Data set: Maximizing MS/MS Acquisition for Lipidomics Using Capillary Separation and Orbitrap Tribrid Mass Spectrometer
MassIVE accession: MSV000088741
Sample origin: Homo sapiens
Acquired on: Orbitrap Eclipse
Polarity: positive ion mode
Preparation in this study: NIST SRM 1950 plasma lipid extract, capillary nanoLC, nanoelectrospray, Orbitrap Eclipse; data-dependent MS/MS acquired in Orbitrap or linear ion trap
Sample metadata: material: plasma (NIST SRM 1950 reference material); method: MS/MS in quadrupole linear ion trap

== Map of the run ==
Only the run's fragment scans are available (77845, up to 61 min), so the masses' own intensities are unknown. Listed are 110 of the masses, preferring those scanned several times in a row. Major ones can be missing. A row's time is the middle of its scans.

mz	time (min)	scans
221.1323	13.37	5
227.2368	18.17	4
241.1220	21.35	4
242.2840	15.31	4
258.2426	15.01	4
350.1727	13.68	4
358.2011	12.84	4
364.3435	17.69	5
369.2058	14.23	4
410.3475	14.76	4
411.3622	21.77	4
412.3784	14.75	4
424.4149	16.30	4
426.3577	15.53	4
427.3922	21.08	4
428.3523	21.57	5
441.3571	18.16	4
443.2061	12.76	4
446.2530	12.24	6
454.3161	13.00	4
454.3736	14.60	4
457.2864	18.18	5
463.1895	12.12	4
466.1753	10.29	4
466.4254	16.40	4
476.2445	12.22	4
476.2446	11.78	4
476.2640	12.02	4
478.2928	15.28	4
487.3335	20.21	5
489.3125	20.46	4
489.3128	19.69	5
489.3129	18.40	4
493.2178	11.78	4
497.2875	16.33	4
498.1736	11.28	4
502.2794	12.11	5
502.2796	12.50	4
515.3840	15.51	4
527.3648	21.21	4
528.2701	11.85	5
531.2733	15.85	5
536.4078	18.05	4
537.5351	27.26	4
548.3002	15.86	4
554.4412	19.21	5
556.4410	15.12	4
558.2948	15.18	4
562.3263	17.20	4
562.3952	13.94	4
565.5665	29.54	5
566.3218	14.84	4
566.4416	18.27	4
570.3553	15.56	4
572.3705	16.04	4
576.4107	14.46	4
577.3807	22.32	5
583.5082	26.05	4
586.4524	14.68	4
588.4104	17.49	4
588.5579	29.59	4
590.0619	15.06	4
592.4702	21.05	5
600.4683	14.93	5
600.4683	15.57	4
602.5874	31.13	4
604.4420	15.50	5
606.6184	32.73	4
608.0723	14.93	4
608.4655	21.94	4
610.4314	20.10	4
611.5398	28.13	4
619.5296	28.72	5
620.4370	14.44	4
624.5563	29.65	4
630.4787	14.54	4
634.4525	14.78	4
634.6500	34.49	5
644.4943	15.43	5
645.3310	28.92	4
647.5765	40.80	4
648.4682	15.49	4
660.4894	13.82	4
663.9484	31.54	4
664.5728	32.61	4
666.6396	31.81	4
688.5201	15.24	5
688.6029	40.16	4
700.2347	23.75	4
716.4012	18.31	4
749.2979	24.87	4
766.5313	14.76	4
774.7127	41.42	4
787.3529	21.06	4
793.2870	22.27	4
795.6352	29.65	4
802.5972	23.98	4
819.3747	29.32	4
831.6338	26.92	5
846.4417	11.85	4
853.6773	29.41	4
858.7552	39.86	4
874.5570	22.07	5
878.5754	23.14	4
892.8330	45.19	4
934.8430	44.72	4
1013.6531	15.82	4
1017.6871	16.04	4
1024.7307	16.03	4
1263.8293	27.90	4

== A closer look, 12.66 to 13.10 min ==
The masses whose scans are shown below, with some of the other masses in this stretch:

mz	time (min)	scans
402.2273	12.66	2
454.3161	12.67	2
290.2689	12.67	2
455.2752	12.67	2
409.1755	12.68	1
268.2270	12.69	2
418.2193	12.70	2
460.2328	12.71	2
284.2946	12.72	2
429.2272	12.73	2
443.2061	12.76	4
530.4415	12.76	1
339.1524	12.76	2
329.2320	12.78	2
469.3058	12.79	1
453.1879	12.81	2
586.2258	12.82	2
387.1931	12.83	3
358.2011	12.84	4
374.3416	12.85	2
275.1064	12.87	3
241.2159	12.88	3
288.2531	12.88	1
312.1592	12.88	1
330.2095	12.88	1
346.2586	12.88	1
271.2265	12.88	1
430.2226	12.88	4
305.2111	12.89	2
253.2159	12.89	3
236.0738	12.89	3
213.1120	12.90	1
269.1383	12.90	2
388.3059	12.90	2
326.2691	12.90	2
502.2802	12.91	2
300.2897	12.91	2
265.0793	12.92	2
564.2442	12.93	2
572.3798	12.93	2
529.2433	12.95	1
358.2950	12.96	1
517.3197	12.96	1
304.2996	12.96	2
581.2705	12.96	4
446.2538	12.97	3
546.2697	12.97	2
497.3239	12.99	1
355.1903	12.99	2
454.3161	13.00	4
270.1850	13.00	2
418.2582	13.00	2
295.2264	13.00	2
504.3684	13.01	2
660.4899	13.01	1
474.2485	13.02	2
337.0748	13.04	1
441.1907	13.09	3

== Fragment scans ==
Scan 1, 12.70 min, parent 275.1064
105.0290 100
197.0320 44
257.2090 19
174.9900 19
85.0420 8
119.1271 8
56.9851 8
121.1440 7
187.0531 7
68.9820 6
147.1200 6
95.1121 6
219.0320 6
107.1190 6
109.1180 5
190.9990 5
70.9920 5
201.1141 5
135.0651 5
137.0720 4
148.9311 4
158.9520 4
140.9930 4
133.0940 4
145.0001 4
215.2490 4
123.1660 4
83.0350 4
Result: Ion formula C19H15O2+; adduct and structure open. A better scan would help confirm this. Much of the strong signal is not assigned to this ion.

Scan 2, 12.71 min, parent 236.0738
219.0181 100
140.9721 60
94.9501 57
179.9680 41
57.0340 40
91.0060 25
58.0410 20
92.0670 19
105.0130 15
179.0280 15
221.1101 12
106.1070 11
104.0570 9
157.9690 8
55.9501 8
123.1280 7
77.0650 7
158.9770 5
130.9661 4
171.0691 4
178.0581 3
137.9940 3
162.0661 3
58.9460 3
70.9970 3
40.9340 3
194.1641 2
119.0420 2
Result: Ion formula C12H14NO2S+; adduct and structure open. A better scan would help confirm this.

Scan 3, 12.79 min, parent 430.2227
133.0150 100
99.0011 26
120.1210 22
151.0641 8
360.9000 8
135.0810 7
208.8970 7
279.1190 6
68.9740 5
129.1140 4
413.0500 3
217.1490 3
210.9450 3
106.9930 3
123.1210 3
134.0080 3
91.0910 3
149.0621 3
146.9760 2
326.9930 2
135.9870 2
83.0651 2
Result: Best ion formula, uncertain: C24H32NO6+. Another ion of the same compound would help confirm this.

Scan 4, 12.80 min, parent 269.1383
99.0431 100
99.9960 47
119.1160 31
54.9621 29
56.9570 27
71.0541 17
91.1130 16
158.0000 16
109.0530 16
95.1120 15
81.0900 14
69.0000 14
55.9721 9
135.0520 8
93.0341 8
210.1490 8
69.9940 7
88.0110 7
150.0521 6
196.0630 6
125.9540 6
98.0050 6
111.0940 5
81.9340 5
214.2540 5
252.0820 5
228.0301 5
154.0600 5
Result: Best ion formula, uncertain: C14H21O5+. Much of the strong signal is not assigned to this ion.

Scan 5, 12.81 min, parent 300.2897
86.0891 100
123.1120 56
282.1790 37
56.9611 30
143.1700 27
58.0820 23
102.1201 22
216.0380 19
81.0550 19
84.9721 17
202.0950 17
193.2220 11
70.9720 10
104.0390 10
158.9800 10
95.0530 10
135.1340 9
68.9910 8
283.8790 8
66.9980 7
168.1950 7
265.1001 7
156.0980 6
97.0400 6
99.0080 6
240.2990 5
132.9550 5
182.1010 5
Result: Ion formula C18H38NO2+; adduct and structure open. Much of the strong signal is not assigned to this ion.

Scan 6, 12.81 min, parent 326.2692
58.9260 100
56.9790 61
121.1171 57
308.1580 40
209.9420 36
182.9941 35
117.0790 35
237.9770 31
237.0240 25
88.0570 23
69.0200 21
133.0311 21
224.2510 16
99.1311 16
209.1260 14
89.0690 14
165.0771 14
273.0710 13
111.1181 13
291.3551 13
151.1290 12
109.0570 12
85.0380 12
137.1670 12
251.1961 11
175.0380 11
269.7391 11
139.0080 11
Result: Best ion formula, uncertain: C19H36NO3+. Much of the strong signal is not assigned to this ion.

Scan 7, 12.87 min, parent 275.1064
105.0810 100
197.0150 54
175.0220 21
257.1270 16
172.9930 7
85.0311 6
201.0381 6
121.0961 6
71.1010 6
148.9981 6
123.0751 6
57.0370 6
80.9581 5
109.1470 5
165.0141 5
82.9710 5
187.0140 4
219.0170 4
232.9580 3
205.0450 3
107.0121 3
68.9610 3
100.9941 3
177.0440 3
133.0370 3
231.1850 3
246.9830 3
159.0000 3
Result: Ion formula C19H15O2+; adduct and structure open. A better scan would help confirm this. Much of the strong signal is not assigned to this ion.

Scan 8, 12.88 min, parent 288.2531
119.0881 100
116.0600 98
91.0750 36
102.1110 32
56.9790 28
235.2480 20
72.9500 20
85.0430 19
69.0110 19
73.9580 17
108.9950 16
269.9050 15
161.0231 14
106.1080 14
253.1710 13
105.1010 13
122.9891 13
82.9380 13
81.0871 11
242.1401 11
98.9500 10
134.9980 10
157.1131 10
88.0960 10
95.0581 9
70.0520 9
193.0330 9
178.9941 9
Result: Best ion formula, uncertain: C16H34NO3+.

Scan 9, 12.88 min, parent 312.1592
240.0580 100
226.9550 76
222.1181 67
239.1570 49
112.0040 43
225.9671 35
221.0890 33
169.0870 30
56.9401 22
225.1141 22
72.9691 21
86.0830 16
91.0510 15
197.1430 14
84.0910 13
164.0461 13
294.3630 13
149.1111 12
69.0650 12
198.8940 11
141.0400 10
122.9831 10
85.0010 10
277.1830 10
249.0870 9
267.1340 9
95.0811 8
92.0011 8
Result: Best ion formula, uncertain: C19H22NO3+. Much of the strong signal is not assigned to this ion.

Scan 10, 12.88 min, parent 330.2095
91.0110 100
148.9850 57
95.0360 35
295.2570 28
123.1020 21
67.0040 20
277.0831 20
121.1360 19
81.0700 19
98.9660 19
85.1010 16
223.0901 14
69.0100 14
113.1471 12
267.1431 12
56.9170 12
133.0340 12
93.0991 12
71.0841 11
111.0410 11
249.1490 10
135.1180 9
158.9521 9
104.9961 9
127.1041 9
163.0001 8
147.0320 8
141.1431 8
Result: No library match. No formula scored well.

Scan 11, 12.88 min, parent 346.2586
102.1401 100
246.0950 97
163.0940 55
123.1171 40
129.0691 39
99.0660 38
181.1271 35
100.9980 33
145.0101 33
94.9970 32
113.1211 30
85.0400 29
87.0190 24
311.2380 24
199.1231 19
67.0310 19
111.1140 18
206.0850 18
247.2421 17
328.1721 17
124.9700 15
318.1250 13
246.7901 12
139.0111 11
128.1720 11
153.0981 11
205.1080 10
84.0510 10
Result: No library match. No formula scored well.

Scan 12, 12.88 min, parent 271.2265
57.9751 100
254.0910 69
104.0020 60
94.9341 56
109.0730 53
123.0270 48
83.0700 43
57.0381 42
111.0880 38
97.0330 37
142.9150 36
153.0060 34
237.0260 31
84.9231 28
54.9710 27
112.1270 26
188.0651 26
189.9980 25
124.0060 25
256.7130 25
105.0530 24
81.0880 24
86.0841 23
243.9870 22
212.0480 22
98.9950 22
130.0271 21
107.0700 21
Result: Best ion formula, uncertain: C16H31O3+. Another ion of the same compound would help confirm this. Much of the strong signal is not assigned to this ion.

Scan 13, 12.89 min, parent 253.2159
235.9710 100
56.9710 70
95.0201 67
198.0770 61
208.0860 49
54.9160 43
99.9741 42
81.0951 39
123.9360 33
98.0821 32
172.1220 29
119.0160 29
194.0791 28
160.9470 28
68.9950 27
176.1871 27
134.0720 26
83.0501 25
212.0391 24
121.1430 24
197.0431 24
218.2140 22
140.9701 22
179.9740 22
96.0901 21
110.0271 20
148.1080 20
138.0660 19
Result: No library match. No formula scored well.

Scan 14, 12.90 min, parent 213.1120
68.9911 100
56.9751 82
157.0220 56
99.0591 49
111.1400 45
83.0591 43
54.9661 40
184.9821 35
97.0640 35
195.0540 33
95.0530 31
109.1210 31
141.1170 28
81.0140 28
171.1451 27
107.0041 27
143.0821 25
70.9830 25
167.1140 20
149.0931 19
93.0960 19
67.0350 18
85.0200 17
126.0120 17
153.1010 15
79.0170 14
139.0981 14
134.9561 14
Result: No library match. No formula scored well.

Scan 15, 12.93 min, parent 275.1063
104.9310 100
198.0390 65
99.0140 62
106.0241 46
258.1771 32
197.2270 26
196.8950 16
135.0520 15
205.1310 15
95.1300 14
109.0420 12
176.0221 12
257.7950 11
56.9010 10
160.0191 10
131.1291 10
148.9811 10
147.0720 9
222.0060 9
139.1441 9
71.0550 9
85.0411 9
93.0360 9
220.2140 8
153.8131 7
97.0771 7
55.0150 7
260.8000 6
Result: Ion formula C19H15O2+; adduct and structure open. A better scan would help confirm this. Much of the strong signal is not assigned to this ion.

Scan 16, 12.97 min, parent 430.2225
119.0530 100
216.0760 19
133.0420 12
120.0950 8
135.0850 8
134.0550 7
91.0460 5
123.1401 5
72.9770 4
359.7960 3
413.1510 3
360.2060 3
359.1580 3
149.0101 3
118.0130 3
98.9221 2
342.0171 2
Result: Best ion formula, uncertain: C24H32NO6+. A better scan would help confirm this. Much of the strong signal is not assigned to this ion.

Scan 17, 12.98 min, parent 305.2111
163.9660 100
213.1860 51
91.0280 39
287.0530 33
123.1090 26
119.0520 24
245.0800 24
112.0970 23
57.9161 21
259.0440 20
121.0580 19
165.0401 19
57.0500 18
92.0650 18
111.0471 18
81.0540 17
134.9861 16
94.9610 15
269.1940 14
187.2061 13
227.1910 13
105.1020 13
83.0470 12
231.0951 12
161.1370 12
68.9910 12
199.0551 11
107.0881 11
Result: Best ion formula, uncertain: C19H29O3+.

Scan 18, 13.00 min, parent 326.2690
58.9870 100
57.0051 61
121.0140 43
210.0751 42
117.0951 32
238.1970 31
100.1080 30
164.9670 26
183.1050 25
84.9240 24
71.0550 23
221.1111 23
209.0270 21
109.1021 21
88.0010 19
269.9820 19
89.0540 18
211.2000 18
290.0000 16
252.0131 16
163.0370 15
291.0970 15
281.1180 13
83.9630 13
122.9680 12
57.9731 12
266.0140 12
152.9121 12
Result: Best ion formula, uncertain: C19H36NO3+. Much of the strong signal is not assigned to this ion.

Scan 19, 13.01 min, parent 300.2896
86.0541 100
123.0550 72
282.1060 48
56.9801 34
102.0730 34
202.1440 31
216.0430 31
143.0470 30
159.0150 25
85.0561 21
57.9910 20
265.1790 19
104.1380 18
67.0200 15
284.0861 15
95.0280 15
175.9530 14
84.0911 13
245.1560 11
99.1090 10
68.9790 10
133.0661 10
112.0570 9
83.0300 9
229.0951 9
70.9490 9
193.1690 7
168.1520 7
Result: Best ion formula, uncertain: C18H38NO2+. Much of the strong signal is not assigned to this ion.

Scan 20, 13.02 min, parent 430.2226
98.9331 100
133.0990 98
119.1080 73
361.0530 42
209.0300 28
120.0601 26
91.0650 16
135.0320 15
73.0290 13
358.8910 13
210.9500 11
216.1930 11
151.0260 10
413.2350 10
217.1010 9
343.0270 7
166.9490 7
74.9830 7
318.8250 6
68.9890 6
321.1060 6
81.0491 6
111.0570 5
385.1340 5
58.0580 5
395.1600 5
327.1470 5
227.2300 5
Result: Best ion formula, uncertain: C24H32NO6+. A better scan would help confirm this. Much of the strong signal is not assigned to this ion.

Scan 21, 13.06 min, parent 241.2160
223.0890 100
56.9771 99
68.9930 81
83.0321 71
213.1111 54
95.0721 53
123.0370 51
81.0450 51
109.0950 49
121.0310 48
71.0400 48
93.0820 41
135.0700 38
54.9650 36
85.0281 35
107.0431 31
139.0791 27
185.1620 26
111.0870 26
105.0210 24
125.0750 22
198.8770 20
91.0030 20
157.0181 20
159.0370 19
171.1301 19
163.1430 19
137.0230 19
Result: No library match. No formula scored well.

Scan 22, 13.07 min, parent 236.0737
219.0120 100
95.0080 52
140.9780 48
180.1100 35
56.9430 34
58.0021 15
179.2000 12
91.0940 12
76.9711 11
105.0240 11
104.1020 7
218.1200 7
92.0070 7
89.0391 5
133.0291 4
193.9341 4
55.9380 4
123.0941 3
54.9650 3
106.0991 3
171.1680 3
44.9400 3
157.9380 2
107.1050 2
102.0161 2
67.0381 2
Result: Ion formula C12H14NO2S+; adduct and structure open. A better scan would help confirm this. Much of the strong signal is not assigned to this ion.

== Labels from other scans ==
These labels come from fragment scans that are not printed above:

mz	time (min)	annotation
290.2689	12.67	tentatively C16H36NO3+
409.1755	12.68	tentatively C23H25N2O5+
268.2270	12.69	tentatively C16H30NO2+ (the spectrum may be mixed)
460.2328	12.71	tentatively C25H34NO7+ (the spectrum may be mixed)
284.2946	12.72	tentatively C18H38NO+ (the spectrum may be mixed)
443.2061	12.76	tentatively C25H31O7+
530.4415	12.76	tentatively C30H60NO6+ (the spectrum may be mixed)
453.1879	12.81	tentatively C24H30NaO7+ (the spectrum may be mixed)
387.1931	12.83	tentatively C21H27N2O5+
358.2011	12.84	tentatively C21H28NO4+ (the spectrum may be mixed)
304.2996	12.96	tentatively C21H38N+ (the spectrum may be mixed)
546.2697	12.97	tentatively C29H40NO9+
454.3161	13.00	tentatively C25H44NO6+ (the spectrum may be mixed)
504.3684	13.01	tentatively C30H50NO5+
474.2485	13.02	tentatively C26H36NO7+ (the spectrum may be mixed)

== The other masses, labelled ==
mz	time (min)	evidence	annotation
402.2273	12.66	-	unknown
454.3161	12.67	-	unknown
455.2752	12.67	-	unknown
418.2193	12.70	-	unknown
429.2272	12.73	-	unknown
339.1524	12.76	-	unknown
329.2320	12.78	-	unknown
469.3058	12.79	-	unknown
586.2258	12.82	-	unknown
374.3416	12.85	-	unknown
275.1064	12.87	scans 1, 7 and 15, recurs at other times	probably C19H15O2+ (the spectrum may be mixed) (perhaps background, or a peak's tail)
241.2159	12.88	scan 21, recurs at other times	unknown (perhaps background, or a peak's tail)
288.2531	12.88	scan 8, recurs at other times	tentatively C16H34NO3+ (perhaps background, or a peak's tail)
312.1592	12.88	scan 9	tentatively C19H22NO3+ (the spectrum may be mixed)
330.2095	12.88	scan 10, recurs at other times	unknown (perhaps background, or a peak's tail)
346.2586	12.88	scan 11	unknown
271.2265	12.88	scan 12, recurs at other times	tentatively C16H31O3+ (the spectrum may be mixed) (perhaps background, or a peak's tail)
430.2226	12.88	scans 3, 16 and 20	tentatively C24H32NO6+
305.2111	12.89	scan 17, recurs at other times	tentatively C19H29O3+ (perhaps background, or a peak's tail)
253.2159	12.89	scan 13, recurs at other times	unknown (perhaps background, or a peak's tail)
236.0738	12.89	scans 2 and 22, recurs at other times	probably C12H14NO2S+ (perhaps background, or a peak's tail)
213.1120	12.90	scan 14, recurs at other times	unknown (perhaps background, or a peak's tail)
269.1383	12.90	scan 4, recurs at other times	tentatively C14H21O5+ (the spectrum may be mixed) (perhaps background, or a peak's tail)
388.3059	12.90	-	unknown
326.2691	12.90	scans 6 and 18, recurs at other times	tentatively C19H36NO3+ (the spectrum may be mixed) (perhaps background, or a peak's tail)
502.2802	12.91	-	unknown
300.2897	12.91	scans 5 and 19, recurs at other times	probably C18H38NO2+ (the spectrum may be mixed) (perhaps background, or a peak's tail)
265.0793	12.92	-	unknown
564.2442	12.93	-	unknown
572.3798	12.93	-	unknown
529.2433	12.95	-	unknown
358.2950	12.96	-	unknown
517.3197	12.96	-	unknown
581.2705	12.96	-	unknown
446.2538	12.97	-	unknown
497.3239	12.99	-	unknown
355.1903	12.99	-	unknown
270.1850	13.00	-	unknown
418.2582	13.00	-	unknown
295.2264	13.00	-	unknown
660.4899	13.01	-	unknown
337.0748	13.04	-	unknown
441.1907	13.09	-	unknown